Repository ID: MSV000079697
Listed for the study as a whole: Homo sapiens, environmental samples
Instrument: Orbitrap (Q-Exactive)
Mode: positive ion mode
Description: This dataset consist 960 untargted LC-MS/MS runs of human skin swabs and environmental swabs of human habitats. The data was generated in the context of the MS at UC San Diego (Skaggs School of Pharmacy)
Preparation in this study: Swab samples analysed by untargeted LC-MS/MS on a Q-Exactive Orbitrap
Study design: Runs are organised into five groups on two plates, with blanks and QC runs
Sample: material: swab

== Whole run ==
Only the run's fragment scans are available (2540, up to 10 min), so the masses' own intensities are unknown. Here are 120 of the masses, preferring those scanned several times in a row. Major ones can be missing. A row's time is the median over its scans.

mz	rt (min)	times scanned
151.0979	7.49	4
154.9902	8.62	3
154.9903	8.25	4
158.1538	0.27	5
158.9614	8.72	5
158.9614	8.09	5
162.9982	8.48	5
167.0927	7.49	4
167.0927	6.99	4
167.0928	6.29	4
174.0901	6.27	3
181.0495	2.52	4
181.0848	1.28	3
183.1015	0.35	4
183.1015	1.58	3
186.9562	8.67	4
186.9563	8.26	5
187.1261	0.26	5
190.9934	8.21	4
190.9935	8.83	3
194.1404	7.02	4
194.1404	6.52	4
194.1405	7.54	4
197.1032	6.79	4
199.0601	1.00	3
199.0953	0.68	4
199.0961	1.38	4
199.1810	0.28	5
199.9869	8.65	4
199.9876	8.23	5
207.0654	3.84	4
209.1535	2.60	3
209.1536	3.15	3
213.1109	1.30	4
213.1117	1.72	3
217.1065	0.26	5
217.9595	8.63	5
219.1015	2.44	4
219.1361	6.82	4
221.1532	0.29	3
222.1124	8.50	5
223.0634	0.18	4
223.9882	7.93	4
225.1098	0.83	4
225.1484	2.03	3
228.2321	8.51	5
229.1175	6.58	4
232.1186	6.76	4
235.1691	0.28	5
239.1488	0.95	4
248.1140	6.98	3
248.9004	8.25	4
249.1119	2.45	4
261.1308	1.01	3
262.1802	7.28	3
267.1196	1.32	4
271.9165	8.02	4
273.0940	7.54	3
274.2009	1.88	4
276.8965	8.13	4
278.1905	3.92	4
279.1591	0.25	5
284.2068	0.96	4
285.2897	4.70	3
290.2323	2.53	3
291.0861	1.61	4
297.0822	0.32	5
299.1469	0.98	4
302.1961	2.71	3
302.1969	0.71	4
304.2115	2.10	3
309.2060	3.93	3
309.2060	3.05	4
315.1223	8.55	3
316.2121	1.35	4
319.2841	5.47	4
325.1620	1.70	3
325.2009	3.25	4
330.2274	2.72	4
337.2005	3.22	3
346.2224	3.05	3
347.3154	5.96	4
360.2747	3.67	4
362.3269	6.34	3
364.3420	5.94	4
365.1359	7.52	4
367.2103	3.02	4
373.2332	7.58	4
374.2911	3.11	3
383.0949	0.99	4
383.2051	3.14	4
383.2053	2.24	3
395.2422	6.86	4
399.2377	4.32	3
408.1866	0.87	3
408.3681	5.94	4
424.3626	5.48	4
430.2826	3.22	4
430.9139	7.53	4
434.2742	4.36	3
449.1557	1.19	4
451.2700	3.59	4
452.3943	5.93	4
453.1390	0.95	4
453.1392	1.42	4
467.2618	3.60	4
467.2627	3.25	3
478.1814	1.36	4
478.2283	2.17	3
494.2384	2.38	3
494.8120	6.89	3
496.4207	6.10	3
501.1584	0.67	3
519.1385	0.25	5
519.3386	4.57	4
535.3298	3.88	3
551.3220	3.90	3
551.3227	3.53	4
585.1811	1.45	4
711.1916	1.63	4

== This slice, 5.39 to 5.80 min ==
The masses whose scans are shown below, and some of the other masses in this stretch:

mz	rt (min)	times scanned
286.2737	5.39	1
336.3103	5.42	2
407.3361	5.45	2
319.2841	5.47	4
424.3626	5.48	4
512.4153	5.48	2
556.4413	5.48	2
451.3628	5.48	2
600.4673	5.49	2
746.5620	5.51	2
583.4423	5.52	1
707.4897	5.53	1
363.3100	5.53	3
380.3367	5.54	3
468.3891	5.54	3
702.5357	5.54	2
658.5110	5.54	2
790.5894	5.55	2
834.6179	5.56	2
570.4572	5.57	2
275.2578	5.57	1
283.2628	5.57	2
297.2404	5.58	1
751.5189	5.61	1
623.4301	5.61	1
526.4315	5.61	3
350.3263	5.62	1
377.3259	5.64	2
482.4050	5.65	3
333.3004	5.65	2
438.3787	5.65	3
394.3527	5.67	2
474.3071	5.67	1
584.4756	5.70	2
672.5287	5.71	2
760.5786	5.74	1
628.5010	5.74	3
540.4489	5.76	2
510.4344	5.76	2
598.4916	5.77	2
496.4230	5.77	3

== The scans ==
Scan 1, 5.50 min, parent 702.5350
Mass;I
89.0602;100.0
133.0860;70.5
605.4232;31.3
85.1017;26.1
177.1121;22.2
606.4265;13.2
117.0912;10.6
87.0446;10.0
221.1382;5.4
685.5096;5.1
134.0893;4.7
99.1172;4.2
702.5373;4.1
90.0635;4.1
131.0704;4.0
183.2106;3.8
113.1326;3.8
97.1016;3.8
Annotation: Tentatively CCCCCCCCCCCCCOCCOCCOCCOCCOCCOCCOCCOCCOCCOCCOCCO or a related isomer (C35H72O12, [M+NH4]+). Class: Organooxygen compounds.
Ranked candidates for C35H72O12 [M+NH4]+: 0.32 CCCCCCCCCCCCCOCCOCCOCCOCCOCCOCCOCCOCCOCCOCCOCCO; 0.04 CC(C)CCCCCCCCCCOCCOCCOCCOCCOCCOCCOCCOCCOCCOCCOCCO; 0.64 none of these
Assigned peaks: 702.5373 precursor; 685.5096 C35H73O12+; 221.1382 C10H21O5+; 177.1121 C8H17O4+; 133.0860 C6H13O3+; 131.0704 C6H11O3+; 117.0912 C6H13O2+; 99.1172 C7H15+; 89.0602 C4H9O2+; 87.0446 C4H7O2+; 85.1017 C6H13+

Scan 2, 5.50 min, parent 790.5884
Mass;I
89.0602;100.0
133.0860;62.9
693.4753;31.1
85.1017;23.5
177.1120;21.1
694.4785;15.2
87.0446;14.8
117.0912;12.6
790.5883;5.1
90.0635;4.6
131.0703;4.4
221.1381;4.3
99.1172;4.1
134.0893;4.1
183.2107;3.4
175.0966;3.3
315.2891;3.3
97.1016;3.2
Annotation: Tentatively CCCCCCCCCCCCCOCCOCCOCCOCCOCCOCCOCCOCCOCCOCCOCCOCCOCCO or a related isomer (C39H80O14, [M+NH4]+). Class: Organooxygen compounds.
Ranked candidates for C39H80O14 [M+NH4]+: 0.34 CCCCCCCCCCCCCOCCOCCOCCOCCOCCOCCOCCOCCOCCOCCOCCOCCOCCO; 0.05 CC(C)CCCCCCCCCCOCCOCCOCCOCCOCCOCCOCCOCCOCCOCCOCCOCCOCCO; 0.61 none of these
Assigned peaks: 790.5883 precursor; 221.1381 C10H21O5+; 177.1120 C8H17O4+; 133.0860 C6H13O3+; 131.0703 C6H11O3+; 117.0912 C6H13O2+; 99.1172 C7H15+; 89.0602 C4H9O2+; 87.0446 C4H7O2+; 85.1017 C6H13+

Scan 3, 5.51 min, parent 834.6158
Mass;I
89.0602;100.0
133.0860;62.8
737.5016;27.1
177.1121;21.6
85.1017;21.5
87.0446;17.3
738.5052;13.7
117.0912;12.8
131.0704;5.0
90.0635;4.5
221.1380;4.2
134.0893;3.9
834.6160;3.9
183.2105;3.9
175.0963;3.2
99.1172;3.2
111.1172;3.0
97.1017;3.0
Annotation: Tentatively CCCCCCCCCCCCCOCCOCCOCCOCCOCCOCCOCCOCCOCCOCCOCCOCCOCCOCCO or a related isomer (C41H84O15, [M+NH4]+). Class: Organooxygen compounds.
Ranked candidates for C41H84O15 [M+NH4]+: 0.37 CCCCCCCCCCCCCOCCOCCOCCOCCOCCOCCOCCOCCOCCOCCOCCOCCOCCOCCO; 0.05 CC(C)CCCCCCCCCCOCCOCCOCCOCCOCCOCCOCCOCCOCCOCCOCCOCCOCCOCCO; 0.58 none of these
Assigned peaks: 834.6160 precursor; 221.1380 C10H21O5+; 177.1121 C8H17O4+; 133.0860 C6H13O3+; 131.0704 C6H11O3+; 117.0912 C6H13O2+; 89.0602 C4H9O2+; 87.0446 C4H7O2+; 85.1017 C6H13+

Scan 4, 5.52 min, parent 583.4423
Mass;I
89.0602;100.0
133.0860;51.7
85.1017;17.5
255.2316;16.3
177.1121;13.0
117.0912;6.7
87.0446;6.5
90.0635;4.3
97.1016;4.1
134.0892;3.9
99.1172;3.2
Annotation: Likely Polidocanol, CCCCCCCCCCCCOCCOCCOCCOCCOCCOCCOCCOCCOCCO or a close isomer (C30H62O10, [M+H]+). Class: Organooxygen compounds.
Assigned peaks: 255.2316 C16H31O2+; 177.1121 C8H17O4+; 133.0860 C6H13O3+; 117.0912 C6H13O2+; 97.1016 C7H13+; 89.0602 C4H9O2+; 87.0446 C4H7O2+; 85.1017 C6H13+

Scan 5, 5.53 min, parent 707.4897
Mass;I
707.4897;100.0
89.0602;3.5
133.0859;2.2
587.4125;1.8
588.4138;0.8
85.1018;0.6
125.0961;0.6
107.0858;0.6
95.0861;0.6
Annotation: Appears at about the same time as scan 1, and together they fit one molecule, C35H72O12, as [M+NH4]+ there and [M+Na]+ here. So this ion is probably C35H72NaO12+.
Assigned peaks: 707.4897 precursor; 587.4125 C30H60NaO9+; 133.0859 C6H13O3+; 107.0858 C8H11+; 95.0861 C7H11+; 89.0602 C4H9O2+; 85.1018 C6H13+

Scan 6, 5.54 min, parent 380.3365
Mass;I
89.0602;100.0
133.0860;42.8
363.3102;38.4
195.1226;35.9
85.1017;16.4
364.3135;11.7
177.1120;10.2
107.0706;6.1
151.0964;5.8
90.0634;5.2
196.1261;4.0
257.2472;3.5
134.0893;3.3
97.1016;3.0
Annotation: Likely 3,6,9,12-Tetraoxatetracosan-1-ol, CCCCCCCCCCCCOCCOCCOCCOCCO or a close isomer (C20H42O5, [M+NH4]+). Class: Organooxygen compounds.
Assigned peaks: 363.3102 C20H43O5+; 195.1226 C8H19O5+; 151.0964 C6H15O4+; 107.0706 C4H11O3+; 85.1017 C6H13+

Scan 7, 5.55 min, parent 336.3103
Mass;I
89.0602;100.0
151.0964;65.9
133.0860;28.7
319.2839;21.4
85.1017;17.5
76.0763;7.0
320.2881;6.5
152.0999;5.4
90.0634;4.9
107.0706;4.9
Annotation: Likely Triethylene Glycol Monododecyl Ether, CCCCCCCCCCCCOCCOCCOCCO or a close isomer (C18H38O4, [M+NH4]+). Class: Organooxygen compounds.
Assigned peaks: 319.2839 C18H39O4+; 151.0964 C6H15O4+; 107.0706 C4H11O3+; 85.1017 C6H13+

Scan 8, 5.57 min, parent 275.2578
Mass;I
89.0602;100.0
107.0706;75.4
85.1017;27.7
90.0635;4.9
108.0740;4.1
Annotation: Likely 2-(2-dodecoxyethoxy)ethanol, CCCCCCCCCCCCOCCOCCO or a close isomer (C16H34O3, [M+H]+). Class: Organooxygen compounds.
Assigned peaks: 107.0706 C4H11O3+; 85.1017 C6H13+

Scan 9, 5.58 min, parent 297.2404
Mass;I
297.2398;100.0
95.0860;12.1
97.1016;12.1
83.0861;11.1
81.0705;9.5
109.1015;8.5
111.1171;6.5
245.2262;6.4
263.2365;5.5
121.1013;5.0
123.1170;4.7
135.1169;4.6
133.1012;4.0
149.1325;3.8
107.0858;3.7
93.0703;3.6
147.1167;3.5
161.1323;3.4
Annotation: Appears at about the same time as scan 8, and together they fit one molecule, C16H34O3, as [M+H]+ there and [M+Na]+ here. So this ion is probably C16H34NaO3+.
Assigned peaks: 297.2398 precursor; 149.1325 C11H17+; 135.1169 C10H15+; 123.1170 C9H15+; 121.1013 C9H13+; 111.1171 C8H15+; 109.1015 C8H13+; 107.0858 C8H11+; 97.1016 C7H13+; 95.0860 C7H11+; 93.0703 C7H9+; 83.0861 C6H11+; 81.0705 C6H9+

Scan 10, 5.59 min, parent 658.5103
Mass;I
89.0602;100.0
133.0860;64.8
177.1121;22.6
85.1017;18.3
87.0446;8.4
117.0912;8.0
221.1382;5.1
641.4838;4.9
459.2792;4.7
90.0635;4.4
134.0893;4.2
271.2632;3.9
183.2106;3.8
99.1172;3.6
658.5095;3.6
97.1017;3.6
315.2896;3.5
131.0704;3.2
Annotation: Tentatively C13-Alcohol-10-ethoxylate, CCCCCCCCCCCCCOCCOCCOCCOCCOCCOCCOCCOCCOCCOCCO or a related isomer (C33H68O11, [M+NH4]+). Class: Organooxygen compounds.
Ranked candidates for C33H68O11 [M+NH4]+: 0.38 C13-Alcohol-10-ethoxylate, CCCCCCCCCCCCCOCCOCCOCCOCCOCCOCCOCCOCCOCCOCCO; 0.04 CC(C)CCCCCCCCCCOCCOCCOCCOCCOCCOCCOCCOCCOCCOCCO; 0.58 none of these
Assigned peaks: 658.5095 precursor; 641.4838 C33H69O11+; 459.2792 C20H43O11+; 221.1382 C10H21O5+; 177.1121 C8H17O4+; 133.0860 C6H13O3+; 117.0912 C6H13O2+; 89.0602 C4H9O2+; 87.0446 C4H7O2+; 85.1017 C6H13+

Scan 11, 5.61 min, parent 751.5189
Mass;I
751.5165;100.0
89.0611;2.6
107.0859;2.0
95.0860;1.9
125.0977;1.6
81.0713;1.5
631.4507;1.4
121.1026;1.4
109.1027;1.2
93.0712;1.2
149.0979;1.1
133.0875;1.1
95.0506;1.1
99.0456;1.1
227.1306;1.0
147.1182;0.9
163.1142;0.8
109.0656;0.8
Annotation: Best ion formula, uncertain: C37H76NaO13+. This ion alone may not settle the call.

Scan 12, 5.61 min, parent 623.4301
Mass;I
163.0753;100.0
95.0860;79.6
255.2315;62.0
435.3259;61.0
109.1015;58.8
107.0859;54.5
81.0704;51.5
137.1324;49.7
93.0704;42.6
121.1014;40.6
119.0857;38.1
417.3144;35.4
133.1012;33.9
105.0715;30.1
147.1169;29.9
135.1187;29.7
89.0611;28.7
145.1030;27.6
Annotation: The ion is C39H59O6+. This scan alone may not settle the call.
Assigned peaks: 435.3259 C30H43O2+; 417.3144 C30H41O+; 255.2315 C16H31O2+; 163.0753 C10H11O2+; 147.1169 C11H15+; 137.1324 C10H17+; 133.1012 C10H13+; 121.1014 C9H13+; 119.0857 C9H11+; 109.1015 C8H13+; 107.0859 C8H11+; 95.0860 C7H11+; 93.0704 C7H9+; 81.0704 C6H9+

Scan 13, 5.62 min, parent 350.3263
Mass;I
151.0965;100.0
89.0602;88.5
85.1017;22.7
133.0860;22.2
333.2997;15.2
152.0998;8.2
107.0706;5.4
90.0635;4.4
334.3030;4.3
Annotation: Tentatively 2-[2-(2-tridecoxyethoxy)ethoxy]ethanol, CCCCCCCCCCCCCOCCOCCOCCO or a related isomer (C19H40O4, [M+NH4]+). Class: Organooxygen compounds.
Assigned peaks: 333.2997 C19H41O4+; 151.0965 C6H15O4+; 107.0706 C4H11O3+; 85.1017 C6H13+

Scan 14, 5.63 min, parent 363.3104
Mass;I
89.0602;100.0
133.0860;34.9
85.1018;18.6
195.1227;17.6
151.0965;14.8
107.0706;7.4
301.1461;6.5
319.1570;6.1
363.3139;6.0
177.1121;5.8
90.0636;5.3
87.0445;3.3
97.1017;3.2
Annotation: Appears at about the same time as scan 6, and the two masses fit one molecule, C20H42O5, as [M+NH4]+ there and [M+H]+ here. Tentatively 3,6,9,12-Tetraoxatetracosan-1-ol, CCCCCCCCCCCCOCCOCCOCCOCCO or a related isomer (C20H42O5, [M+H]+). Class: Organooxygen compounds.
Ranked candidates for C20H42O5 [M+H]+: 0.30 3,6,9,12-Tetraoxatetracosan-1-ol, CCCCCCCCCCCCOCCOCCOCCOCCO; 0.03 2-[2-[2-[2-(3-methylundecoxy)ethoxy]ethoxy]ethoxy]ethanol, CCCCCCCCC(C)CCOCCOCCOCCOCCO; 0.67 none of these
Assigned peaks: 363.3139 precursor; 195.1227 C8H19O5+; 151.0965 C6H15O4+; 107.0706 C4H11O3+; 85.1018 C6H13+

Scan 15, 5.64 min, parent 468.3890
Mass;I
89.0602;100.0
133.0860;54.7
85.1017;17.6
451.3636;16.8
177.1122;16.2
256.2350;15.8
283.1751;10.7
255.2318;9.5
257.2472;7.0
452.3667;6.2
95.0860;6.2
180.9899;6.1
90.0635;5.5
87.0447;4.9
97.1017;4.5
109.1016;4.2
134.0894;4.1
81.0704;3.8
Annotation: C24H54NO7+; most likely C24H50O7 as [M+NH4]+. No structure assigned. Class: Organooxygen compounds.
Ranked candidates for C24H50O7 [M+NH4]+: 0.38 Hexaethylene glycol monododecyl ether, CCCCCCCCCCCCOCCOCCOCCOCCOCCOCCO; 0.05 CCCCCCCCCCC(C)OCCOCCOCCOCCOCCOCCO (in silico); 0.57 none of these
Assigned peaks: 451.3636 C24H51O7+; 283.1751 C12H27O7+; 257.2472 C16H33O2+; 255.2318 C16H31O2+; 109.1016 C8H13+; 97.1017 C7H13+; 95.0860 C7H11+; 87.0447 C4H7O2+; 85.1017 C6H13+

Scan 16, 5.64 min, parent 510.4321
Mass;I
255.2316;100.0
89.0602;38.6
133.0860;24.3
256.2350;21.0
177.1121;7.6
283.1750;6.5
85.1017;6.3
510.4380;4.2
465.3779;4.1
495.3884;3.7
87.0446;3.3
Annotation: Fragments with one fitting formula: 133.0860 C6H13O3+, 89.0602 C4H9O2+, 85.1017 C6H13+. No confident formula. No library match.

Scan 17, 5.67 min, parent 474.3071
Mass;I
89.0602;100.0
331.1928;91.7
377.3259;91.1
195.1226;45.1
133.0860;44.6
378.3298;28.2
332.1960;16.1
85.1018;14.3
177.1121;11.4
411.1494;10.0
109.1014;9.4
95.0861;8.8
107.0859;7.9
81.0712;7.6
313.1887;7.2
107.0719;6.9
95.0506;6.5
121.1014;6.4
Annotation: Tentatively CCCCCCCCCCCCCOCCOCCOCCOCCOS(=O)(=O)O or a related isomer (C21H44O8S, [M+NH4]+). Class: Organic sulfuric acids and derivatives.
Assigned peaks: 377.3259 C21H45O5+; 195.1226 C8H19O5+; 177.1121 C8H17O4+; 133.0860 C6H13O3+; 121.1014 C9H13+; 109.1014 C8H13+; 107.0859 C8H11+; 95.0861 C7H11+; 89.0602 C4H9O2+; 85.1018 C6H13+

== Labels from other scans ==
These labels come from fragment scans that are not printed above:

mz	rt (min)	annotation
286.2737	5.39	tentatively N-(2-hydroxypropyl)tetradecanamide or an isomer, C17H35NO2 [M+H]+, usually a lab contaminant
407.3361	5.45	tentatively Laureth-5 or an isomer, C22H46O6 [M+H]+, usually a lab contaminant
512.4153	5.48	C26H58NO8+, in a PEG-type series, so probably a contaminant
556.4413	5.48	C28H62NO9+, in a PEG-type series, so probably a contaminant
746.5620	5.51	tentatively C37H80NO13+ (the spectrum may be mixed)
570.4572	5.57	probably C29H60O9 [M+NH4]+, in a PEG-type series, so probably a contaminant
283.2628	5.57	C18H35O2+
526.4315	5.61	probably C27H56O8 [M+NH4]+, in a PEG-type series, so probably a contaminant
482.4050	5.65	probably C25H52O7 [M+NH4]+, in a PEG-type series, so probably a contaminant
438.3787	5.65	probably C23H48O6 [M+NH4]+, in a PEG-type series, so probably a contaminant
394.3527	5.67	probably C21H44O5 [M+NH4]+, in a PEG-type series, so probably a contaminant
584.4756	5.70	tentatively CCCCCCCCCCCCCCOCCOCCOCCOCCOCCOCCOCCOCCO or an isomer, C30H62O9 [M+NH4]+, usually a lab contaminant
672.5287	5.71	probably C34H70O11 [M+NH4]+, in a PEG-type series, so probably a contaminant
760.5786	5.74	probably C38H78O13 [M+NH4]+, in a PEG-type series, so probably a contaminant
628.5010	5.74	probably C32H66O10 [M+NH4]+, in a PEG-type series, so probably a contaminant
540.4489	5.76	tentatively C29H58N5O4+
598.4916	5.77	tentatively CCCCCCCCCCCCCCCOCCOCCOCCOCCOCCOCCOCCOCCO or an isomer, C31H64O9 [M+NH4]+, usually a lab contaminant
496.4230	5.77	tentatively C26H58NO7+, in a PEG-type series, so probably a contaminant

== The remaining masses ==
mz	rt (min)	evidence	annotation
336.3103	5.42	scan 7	likely Triethylene Glycol Monododecyl Ether or an isomer, C18H38O4 [M+NH4]+, usually a lab contaminant
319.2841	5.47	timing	probably [M+H]+ of the molecule that gives 336.3103 (likely Triethylene Glycol Monododecyl Ether or an isomer), usually a lab contaminant
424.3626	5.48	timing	probably [M+NH4]+ of the molecule that gives 407.3361 (tentatively Laureth-5 or an isomer), usually a lab contaminant
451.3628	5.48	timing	probably [M+H]+ of the molecule that gives 468.3891 (C24H50O7), in a PEG-type series, so probably a contaminant
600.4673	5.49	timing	probably [M+NH4]+ of the molecule that gives 583.4423 (likely Polidocanol or an isomer), usually a lab contaminant
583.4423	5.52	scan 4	likely Polidocanol or an isomer, C30H62O10 [M+H]+, usually a lab contaminant
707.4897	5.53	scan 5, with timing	probably [M+Na]+ of the molecule that gives 702.5357 (C35H72O12), usually a lab contaminant
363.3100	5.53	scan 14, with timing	probably [M+H]+ of the molecule that gives 380.3367 (likely 3,6,9,12-Tetraoxatetracosan-1-ol or an isomer), usually a lab contaminant
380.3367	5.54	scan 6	likely 3,6,9,12-Tetraoxatetracosan-1-ol or an isomer, C20H42O5 [M+NH4]+, usually a lab contaminant
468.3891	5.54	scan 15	probably C24H50O7 [M+NH4]+, in a PEG-type series, so probably a contaminant
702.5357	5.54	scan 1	tentatively CCCCCCCCCCCCCOCCOCCOCCOCCOCCOCCOCCOCCOCCOCCOCCO or an isomer, C35H72O12 [M+NH4]+, usually a lab contaminant
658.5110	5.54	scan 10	tentatively C13-Alcohol-10-ethoxylate or an isomer, C33H68O11 [M+NH4]+, usually a lab contaminant
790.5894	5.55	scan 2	tentatively CCCCCCCCCCCCCOCCOCCOCCOCCOCCOCCOCCOCCOCCOCCOCCOCCOCCO or an isomer, C39H80O14 [M+NH4]+, usually a lab contaminant
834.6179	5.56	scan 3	tentatively CCCCCCCCCCCCCOCCOCCOCCOCCOCCOCCOCCOCCOCCOCCOCCOCCOCCOCCO or an isomer, C41H84O15 [M+NH4]+, usually a lab contaminant
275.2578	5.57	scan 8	likely 2-(2-dodecoxyethoxy)ethanol or an isomer, C16H34O3 [M+H]+, usually a lab contaminant
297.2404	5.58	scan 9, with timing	probably [M+Na]+ of the molecule that gives 275.2578 (likely 2-(2-dodecoxyethoxy)ethanol or an isomer), usually a lab contaminant
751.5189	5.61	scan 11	tentatively C37H76NaO13+
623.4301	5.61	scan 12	probably C39H59O6+
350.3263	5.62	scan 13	tentatively 2-[2-(2-tridecoxyethoxy)ethoxy]ethanol or an isomer, C19H40O4 [M+NH4]+, usually a lab contaminant
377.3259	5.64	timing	probably [M+H]+ of the molecule that gives 394.3527 (C21H44O5), in a PEG-type series, so probably a contaminant
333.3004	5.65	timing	probably [M+H]+ of the molecule that gives 350.3263 (tentatively 2-[2-(2-tridecoxyethoxy)ethoxy]ethanol or an isomer), usually a lab contaminant
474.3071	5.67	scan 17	tentatively CCCCCCCCCCCCCOCCOCCOCCOCCOS(=O)(=O)O or an isomer, C21H44O8S [M+NH4]+, usually a lab contaminant
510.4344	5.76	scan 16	unknown

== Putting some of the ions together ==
- At 5.42 min, 2 masses probably come from one molecule, likely Triethylene Glycol Monododecyl Ether or an isomer (C18H38O4), usually a lab contaminant: 336.3103 [M+NH4]+ and 319.2841 [M+H]+.
- At 5.45 min, 2 masses probably come from one molecule, tentatively Laureth-5 or an isomer (C22H46O6), usually a lab contaminant: 407.3361 [M+H]+ and 424.3626 [M+NH4]+.
- At 5.52 min, 2 masses probably come from one molecule, likely Polidocanol or an isomer (C30H62O10), usually a lab contaminant: 583.4423 [M+H]+ and 600.4673 [M+NH4]+.
- At 5.54 min, 2 masses probably come from one molecule, likely 3,6,9,12-Tetraoxatetracosan-1-ol or an isomer (C20H42O5), usually a lab contaminant: 380.3367 [M+NH4]+ and 363.3100 [M+H]+.
- At 5.54 min, 2 masses probably come from one molecule, C24H50O7, in a PEG-type series, so probably a contaminant: 468.3891 [M+NH4]+ and 451.3628 [M+H]+.
- At 5.54 min, 2 masses probably come from one molecule, tentatively CCCCCCCCCCCCCOCCOCCOCCOCCOCCOCCOCCOCCOCCOCCOCCO or an isomer (C35H72O12), usually a lab contaminant: 702.5357 [M+NH4]+ and 707.4897 [M+Na]+.
- At 5.57 min, 2 masses probably come from one molecule, likely 2-(2-dodecoxyethoxy)ethanol or an isomer (C16H34O3), usually a lab contaminant: 275.2578 [M+H]+ and 297.2404 [M+Na]+.
- At 5.62 min, 2 masses probably come from one molecule, tentatively 2-[2-(2-tridecoxyethoxy)ethoxy]ethanol or an isomer (C19H40O4), usually a lab contaminant: 350.3263 [M+NH4]+ and 333.3004 [M+H]+.
- At 5.67 min, 2 masses probably come from one molecule, C21H44O5, in a PEG-type series, so probably a contaminant: 394.3527 [M+NH4]+ and 377.3259 [M+H]+.